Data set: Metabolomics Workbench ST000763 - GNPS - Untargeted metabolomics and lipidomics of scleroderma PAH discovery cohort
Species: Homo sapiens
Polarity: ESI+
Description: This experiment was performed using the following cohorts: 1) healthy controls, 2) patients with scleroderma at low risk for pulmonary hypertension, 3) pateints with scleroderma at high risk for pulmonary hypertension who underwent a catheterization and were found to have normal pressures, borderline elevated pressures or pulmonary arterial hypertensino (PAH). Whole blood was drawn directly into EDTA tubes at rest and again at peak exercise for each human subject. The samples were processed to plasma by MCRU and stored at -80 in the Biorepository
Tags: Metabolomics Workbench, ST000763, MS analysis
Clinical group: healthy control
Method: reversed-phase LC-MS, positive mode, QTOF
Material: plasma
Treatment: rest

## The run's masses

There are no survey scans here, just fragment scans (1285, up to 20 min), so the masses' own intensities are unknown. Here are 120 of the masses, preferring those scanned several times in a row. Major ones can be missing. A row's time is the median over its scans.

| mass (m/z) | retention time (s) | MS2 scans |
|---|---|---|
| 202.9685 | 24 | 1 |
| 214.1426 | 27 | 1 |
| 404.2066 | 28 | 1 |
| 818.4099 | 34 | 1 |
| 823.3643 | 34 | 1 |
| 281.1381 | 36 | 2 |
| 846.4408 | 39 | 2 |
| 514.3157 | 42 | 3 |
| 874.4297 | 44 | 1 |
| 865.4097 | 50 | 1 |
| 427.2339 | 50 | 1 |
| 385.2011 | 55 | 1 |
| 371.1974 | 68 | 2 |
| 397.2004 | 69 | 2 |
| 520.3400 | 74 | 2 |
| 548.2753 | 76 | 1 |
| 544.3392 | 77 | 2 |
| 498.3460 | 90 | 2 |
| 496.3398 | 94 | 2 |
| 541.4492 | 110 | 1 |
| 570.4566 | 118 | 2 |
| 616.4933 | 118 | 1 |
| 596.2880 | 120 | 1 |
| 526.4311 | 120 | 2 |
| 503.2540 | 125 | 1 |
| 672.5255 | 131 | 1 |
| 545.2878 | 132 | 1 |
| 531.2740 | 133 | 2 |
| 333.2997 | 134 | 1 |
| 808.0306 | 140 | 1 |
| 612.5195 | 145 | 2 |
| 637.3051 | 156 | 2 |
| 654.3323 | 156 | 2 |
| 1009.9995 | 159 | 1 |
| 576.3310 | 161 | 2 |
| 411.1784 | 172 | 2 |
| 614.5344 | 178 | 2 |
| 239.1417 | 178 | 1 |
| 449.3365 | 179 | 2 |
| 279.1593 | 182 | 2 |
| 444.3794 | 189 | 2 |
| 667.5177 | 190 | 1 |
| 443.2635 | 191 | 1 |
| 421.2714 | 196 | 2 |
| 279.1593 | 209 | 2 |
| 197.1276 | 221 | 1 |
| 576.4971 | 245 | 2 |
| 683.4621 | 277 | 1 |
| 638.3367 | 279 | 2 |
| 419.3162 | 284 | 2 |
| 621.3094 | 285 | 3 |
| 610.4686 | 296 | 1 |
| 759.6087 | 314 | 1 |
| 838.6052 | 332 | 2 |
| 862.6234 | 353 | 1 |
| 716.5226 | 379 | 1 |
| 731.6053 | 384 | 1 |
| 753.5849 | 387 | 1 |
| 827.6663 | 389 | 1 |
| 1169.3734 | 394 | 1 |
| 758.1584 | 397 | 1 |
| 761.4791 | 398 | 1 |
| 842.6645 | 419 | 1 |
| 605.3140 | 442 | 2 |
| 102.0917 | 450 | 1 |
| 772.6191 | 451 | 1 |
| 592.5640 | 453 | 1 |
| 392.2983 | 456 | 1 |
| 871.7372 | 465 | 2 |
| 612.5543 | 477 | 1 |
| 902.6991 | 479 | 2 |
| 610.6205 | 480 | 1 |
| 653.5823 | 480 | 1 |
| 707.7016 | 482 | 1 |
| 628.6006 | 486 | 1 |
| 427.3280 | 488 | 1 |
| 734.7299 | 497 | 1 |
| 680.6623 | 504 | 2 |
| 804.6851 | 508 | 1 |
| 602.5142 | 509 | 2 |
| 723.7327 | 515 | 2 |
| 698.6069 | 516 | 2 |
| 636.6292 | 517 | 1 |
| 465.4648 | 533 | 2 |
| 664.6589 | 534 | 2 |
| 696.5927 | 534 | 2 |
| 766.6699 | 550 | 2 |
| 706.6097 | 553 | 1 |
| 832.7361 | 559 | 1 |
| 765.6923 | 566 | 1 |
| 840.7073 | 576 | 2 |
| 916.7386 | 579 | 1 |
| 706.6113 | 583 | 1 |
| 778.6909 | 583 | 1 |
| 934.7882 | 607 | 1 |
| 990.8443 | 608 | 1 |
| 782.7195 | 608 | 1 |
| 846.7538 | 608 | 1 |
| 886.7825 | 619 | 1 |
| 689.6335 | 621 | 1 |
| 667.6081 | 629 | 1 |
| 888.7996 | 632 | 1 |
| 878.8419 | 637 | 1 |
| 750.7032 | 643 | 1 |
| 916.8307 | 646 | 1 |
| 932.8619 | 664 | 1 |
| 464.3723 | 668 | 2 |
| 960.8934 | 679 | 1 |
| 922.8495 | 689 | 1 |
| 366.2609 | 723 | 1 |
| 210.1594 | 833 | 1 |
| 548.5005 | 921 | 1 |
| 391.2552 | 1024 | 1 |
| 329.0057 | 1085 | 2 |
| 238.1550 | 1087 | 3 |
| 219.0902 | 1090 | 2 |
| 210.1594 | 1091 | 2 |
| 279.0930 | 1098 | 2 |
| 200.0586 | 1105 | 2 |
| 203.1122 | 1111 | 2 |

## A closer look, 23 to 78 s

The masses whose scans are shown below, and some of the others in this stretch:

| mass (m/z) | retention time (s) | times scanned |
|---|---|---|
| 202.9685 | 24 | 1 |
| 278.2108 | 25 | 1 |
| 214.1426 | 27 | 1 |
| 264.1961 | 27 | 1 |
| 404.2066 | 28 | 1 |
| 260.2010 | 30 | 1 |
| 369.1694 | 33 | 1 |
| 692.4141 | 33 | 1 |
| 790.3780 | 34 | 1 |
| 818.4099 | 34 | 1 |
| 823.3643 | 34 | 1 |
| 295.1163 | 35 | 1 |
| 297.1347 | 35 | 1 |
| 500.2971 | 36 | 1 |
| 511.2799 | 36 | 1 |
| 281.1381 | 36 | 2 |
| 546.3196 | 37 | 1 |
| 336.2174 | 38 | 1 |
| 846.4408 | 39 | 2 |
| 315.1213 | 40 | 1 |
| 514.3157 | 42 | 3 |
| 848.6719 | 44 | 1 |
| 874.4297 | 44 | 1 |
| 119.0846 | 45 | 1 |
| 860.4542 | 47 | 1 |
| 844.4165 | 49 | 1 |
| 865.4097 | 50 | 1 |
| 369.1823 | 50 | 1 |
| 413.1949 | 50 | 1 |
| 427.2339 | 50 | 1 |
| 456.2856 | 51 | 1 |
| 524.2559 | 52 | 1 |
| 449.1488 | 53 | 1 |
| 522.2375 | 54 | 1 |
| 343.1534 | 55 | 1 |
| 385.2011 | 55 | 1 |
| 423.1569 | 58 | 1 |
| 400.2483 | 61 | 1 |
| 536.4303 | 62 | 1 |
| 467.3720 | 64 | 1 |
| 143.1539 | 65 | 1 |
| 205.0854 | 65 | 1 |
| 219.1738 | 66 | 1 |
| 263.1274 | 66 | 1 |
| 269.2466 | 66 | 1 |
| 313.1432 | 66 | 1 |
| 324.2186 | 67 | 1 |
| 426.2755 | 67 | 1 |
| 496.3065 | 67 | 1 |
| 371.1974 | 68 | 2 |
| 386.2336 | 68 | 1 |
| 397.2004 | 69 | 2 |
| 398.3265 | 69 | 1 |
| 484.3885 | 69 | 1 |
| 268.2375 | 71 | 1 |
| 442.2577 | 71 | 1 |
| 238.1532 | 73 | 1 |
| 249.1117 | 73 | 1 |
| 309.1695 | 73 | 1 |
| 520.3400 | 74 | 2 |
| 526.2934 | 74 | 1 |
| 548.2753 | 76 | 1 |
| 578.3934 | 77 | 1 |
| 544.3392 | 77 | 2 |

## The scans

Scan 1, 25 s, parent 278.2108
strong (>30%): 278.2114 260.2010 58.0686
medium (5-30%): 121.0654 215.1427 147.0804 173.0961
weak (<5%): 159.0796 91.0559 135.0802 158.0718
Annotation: [M+H]+, C17H27NO2, COc1ccc(C(CN(C)C)C2(O)CCCCC2)cc1, Venlafaxine [level 2]. Belongs to Phenol ethers.
Assigned peaks:
  278.2114 C17H28NO2+ (precursor)
  260.2010 C17H26NO+ (H2O lost)
  215.1427 C15H19O+
  147.0804 C10H11O+
  135.0802 C9H11O+
  121.0654 C8H9O+

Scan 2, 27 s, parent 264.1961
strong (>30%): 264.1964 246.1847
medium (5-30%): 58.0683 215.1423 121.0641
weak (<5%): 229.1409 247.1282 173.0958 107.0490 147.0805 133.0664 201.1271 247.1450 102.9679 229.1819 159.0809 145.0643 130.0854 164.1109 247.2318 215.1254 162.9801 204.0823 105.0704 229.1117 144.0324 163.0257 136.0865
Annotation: C16H26NO2+; most likely C16H25NO2 as [M+H]+. No structure assigned.
Assigned peaks:
  264.1964 C16H26NO2+ (precursor)
  246.1847 C16H24NO+ (H2O lost)
  201.1271 C14H17O+
  147.0805 C10H11O+
  145.0643 C10H9O+
  121.0641 C8H9O+
  107.0490 C7H7O+
  105.0704 C8H9+
Candidates for C16H25NO2 [M+H]+, with the chance of each:
  0.28 N-Desmethylvenlafaxine, CNCC(c1ccc(OC)cc1)C1(O)CCCCC1
  0.11 Desvenlafaxine, CN(C)CC(c1ccc(O)cc1)C1(O)CCCCC1
  0.61 not listed

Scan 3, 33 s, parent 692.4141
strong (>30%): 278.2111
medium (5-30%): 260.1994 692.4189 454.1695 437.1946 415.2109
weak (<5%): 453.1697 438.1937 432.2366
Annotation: Ranked ion formulas (unconfirmed): C41H58NO8+ 0.40.

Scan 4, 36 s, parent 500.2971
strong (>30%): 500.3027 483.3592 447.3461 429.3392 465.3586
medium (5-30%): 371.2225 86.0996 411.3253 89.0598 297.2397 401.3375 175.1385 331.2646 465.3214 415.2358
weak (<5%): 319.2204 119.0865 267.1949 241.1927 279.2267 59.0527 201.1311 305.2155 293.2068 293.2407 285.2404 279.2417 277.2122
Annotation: By mass alone: 119.0865 C9H11+, 89.0598 C4H9O2+.

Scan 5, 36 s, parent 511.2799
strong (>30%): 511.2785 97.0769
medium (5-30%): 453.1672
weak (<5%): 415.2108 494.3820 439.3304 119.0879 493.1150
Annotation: By mass alone: 97.0769 C5H9N2+. Ranked ion formulas (unconfirmed): C29H39N2O6+ 0.13.

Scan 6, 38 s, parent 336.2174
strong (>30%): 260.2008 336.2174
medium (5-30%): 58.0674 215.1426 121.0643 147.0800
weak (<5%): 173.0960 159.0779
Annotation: C19H30NO4+; most likely C19H29NO4 as [M+H]+. No structure assigned. Likely class: Phenol ethers.
Assigned peaks:
  336.2174 C19H30NO4+ (precursor)
  260.2008 C17H26NO+ (C2H4O3 lost)
  215.1426 C15H19O+
  147.0800 C10H11O+
  121.0643 C8H9O+

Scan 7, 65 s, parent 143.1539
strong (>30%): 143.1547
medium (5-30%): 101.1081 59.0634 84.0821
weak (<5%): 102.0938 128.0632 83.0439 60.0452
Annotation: C8H19N2+; most likely C8H18N2 as [M+H]+. No structure assigned.

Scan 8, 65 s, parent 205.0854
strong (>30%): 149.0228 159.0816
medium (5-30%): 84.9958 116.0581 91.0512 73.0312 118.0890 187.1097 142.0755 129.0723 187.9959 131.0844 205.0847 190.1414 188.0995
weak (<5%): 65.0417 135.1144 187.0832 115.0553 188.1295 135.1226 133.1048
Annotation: C12H13O3+; most likely C12H12O3 as [M+H]+. No structure assigned.
Assigned peaks:
  205.0847 C12H13O3+ (precursor)
  159.0816 C11H11O+ (CH2O2 lost)
  149.0228 C8H5O3+ (C4H8 lost)
Candidates, with the chance of each:
  0.09 Monobutyl phthalate, CCCCOC(=O)c1ccccc1C(=O)O as [M+H-H2O]+
  0.04 2-oxo-2-(5,6,7,8-tetrahydronaphthalen-1-yl)acetic acid, O=C(O)C(=O)c1cccc2c1CCCC2 as [M+H]+
  0.87 not listed

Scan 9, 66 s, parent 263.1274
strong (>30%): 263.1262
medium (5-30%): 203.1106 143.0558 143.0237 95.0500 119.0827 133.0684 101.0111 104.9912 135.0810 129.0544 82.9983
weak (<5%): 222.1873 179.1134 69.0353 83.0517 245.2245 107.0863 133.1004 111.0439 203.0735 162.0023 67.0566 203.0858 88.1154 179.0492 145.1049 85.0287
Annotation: By mass alone: 135.0810 C9H11O+, 107.0863 C8H11+, 95.0500 C6H7O+, 85.0287 C4H5O2+.

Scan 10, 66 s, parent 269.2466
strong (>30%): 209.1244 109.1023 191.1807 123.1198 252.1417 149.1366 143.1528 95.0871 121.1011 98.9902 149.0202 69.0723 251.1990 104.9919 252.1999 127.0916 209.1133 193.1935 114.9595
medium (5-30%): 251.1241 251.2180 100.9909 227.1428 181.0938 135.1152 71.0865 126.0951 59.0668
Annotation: By mass alone: 71.0865 C5H11+.

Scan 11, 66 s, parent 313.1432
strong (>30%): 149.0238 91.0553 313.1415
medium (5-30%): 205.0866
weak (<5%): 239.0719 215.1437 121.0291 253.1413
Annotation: [M+H]+ of C19H20O4; probably Benzyl butyl phthalate, CCCCOC(=O)c1ccccc1C(=O)OCc1ccccc1 or a near isomer. Likely class: Benzene and substituted derivatives.
Assigned peaks:
  313.1415 C19H21O4+ (precursor)
  239.0719 C15H11O3+ (C4H10O lost)
  205.0866 C12H13O3+
  149.0238 C8H5O3+
  91.0553 C7H7+
Candidates for C19H20O4 [M+H]+, with the chance of each:
  0.45 Benzyl butyl phthalate, CCCCOC(=O)c1ccccc1C(=O)OCc1ccccc1
  0.55 not listed

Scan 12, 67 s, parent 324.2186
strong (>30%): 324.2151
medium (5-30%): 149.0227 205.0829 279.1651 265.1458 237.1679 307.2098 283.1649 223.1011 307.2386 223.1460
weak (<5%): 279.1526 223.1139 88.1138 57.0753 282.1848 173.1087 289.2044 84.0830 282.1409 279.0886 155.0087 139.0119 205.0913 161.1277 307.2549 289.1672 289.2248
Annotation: Losses from the precursor: C3H9N to 265.1458.

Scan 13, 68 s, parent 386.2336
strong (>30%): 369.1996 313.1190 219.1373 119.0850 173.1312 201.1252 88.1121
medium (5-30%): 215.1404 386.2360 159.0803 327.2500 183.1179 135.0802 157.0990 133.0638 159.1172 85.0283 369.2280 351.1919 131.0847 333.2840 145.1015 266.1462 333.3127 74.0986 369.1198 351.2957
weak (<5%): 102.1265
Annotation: By mass alone: 159.1172 C12H15+, 145.1015 C11H13+, 119.0850 C9H11+, 88.1121 C5H14N+, 85.0283 C4H5O2+.

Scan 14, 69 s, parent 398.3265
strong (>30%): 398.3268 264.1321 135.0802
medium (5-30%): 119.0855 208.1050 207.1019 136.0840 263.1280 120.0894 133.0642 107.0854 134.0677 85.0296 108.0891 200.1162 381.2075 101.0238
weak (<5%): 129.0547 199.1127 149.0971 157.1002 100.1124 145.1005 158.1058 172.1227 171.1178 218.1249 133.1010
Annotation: Tentative composition C23H44NO4+.

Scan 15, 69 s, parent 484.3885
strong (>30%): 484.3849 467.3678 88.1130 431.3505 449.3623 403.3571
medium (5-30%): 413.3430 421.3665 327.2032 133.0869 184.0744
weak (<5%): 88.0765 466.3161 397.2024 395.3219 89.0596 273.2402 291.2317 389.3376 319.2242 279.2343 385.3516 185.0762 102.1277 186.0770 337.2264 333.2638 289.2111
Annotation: By mass alone: 133.0869 C6H13O3+, 88.1130 C5H14N+, 88.0765 C4H10NO+.

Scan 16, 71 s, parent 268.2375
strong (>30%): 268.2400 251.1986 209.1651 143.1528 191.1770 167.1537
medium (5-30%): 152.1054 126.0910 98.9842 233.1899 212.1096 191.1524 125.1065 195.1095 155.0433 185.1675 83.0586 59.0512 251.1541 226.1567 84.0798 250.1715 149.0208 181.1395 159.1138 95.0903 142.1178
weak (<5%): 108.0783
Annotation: Losses from the precursor: C3H9N to 209.1651. By mass alone: 167.1537 C10H19N2+.

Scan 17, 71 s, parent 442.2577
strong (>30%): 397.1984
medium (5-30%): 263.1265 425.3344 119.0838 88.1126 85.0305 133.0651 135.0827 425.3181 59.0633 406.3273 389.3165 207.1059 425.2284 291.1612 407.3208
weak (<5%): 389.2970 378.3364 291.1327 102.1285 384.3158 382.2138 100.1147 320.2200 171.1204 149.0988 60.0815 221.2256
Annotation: Tentative composition C26H36NO5+. This ion alone may not settle the call.

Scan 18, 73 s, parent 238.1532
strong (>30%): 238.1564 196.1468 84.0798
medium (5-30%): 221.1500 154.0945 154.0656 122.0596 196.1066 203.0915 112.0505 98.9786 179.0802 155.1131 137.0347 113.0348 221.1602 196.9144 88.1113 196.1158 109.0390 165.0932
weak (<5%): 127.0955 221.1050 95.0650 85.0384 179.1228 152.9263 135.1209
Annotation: Tentative composition C12H20N3O2+. This scan alone may not settle the call.

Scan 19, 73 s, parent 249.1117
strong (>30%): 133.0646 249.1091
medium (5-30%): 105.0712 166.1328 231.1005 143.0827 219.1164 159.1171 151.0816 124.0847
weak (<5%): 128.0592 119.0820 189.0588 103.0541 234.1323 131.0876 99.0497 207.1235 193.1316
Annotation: C14H17O4+; most likely C14H16O4 as [M+H]+. No structure assigned. This scan alone may not settle the call.
Assigned peaks:
  159.1171 C12H15+ (C2H2O4 lost)
  133.0646 C9H9O+

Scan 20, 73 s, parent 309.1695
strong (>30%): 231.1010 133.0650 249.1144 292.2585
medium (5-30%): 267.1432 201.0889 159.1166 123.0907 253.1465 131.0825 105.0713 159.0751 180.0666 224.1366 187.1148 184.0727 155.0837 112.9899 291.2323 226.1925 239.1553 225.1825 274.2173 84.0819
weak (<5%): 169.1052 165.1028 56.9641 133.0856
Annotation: Tentative composition C17H25O5+. This scan alone may not settle the call.

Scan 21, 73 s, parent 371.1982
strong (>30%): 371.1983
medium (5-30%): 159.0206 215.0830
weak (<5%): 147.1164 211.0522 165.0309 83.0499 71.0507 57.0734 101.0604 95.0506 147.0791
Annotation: Likely metal adduct ion.

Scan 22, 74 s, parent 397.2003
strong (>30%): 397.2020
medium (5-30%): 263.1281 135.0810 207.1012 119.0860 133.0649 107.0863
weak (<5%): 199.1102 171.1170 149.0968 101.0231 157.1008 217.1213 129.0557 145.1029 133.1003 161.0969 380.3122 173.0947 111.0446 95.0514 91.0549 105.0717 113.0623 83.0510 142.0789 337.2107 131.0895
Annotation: Tentative composition C24H29O5+.
Assigned peaks:
  397.2020 C24H29O5+ (precursor)
  263.1281 C15H19O4+
  207.1012 C12H15O3+
  171.1170 C13H15+
  161.0969 C11H13O+
  157.1008 C12H13+
  149.0968 C10H13O+
  135.0810 C9H11O+
  133.0649 C9H9O+
  129.0557 C6H9O3+
  119.0860 C9H11+
  111.0446 C6H7O2+
  107.0863 C8H11+
  101.0231 C4H5O3+
  91.0549 C7H7+
Candidates for C24H30O6 [M+H-H2O]+, with the chance of each:
  0.10 Dimethyldibenzylidene sorbitol, Cc1ccc(C2OC3COC(c4ccc(C)c(C)c4)OC3C(C(O)CO)O2)cc1C
  0.03 Cc1cc(C)cc(C2OC3COC(c4cc(C)cc(C)c4)OC3C(C(O)CO)O2)c1
  0.87 not listed

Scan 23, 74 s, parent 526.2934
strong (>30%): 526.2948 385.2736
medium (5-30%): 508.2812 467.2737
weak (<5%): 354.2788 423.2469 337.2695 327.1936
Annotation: lysophosphatidylethanolamine; LPE 22:6; C27H44NO7P; [M+H]+. The chain is known only by its carbons and double bonds.
Assigned peaks:
  526.2948 C27H45NO7P+ (precursor)
  508.2812 C27H43NO6P+ (H2O lost)
  385.2736 C25H37O3+

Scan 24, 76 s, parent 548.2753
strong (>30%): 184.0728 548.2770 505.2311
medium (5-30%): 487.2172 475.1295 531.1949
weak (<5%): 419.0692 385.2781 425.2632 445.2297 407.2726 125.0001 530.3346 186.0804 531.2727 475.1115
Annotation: Comes out with scan 23, and the two masses fit one molecule, C27H44NO7P, as [M+H]+ there and [M+Na]+ here. That would make the ion C27H44NNaO7P+.
Assigned peaks:
  548.2770 C27H44NNaO7P+ (precursor)
  505.2311 C25H39NaO7P+ (C2H5N lost)

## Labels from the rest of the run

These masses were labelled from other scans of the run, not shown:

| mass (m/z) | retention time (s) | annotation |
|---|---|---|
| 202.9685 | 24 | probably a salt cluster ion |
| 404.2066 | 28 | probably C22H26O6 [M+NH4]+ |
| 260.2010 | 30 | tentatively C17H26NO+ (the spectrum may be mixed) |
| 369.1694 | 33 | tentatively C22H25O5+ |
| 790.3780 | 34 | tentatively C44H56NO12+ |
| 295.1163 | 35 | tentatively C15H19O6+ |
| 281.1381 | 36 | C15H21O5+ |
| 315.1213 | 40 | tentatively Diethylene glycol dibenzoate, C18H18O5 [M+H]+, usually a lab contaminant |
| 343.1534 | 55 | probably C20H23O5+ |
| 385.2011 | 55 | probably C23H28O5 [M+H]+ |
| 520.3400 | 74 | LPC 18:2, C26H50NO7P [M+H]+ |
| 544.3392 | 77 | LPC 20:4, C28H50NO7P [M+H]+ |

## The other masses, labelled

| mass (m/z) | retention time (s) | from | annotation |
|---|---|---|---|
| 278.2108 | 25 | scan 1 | putatively Venlafaxine, C17H27NO2 [M+H]+ |
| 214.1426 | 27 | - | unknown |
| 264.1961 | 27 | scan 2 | probably C16H25NO2 [M+H]+ |
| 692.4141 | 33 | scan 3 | unknown |
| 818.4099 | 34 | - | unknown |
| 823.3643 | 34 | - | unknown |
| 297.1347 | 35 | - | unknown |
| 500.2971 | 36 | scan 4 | unknown |
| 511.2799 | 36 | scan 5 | unknown |
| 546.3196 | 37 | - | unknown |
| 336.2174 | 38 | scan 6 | probably C19H29NO4 [M+H]+ |
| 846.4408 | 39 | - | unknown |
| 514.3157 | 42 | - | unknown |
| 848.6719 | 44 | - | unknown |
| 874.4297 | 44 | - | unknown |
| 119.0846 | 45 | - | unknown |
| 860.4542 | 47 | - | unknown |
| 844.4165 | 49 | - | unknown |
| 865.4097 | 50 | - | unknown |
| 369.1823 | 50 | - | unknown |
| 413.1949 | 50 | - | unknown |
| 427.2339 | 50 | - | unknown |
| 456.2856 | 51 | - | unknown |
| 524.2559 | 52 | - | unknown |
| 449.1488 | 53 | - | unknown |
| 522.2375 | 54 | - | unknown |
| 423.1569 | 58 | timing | probably [M+K]+ of the molecule that gives 385.2011 (C23H28O5) |
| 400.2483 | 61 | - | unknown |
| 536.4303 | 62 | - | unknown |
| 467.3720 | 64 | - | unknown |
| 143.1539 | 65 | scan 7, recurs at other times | probably C8H18N2 [M+H]+ (perhaps background, or a peak's tail) |
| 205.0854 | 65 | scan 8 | probably C12H12O3 [M+H]+ |
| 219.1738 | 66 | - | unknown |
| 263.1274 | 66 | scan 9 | unknown |
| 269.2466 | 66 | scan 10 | unknown |
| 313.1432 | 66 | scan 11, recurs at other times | likely Benzyl butyl phthalate or an isomer, C19H20O4 [M+H]+, usually a lab contaminant (perhaps background, or a peak's tail) |
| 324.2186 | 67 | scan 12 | unknown |
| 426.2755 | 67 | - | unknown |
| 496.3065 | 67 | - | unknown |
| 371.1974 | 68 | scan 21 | probably a metal adduct ion |
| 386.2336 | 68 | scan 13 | unknown |
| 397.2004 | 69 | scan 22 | tentatively C24H29O5+ |
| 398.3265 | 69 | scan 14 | tentatively C23H44NO4+ |
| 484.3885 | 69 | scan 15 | unknown |
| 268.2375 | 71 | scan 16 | unknown |
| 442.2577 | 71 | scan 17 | tentatively C26H36NO5+ |
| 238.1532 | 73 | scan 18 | tentatively C12H20N3O2+ |
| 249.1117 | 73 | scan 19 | probably C14H16O4 [M+H]+ |
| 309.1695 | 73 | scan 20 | tentatively C17H25O5+ |
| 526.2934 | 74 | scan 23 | LPE 22:6, C27H44NO7P [M+H]+ |
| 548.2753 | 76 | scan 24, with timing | probably [M+Na]+ of the molecule that gives 526.2934 (LPE 22:6) |
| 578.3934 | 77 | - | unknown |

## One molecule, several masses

- At 55 s, 2 masses probably come from one molecule, C23H28O5: 385.2011 [M+H]+ and 423.1569 [M+K]+.
- At 74 s, 2 masses probably come from one molecule, LPE 22:6 (C27H44NO7P): 526.2934 [M+H]+ and 548.2753 [M+Na]+.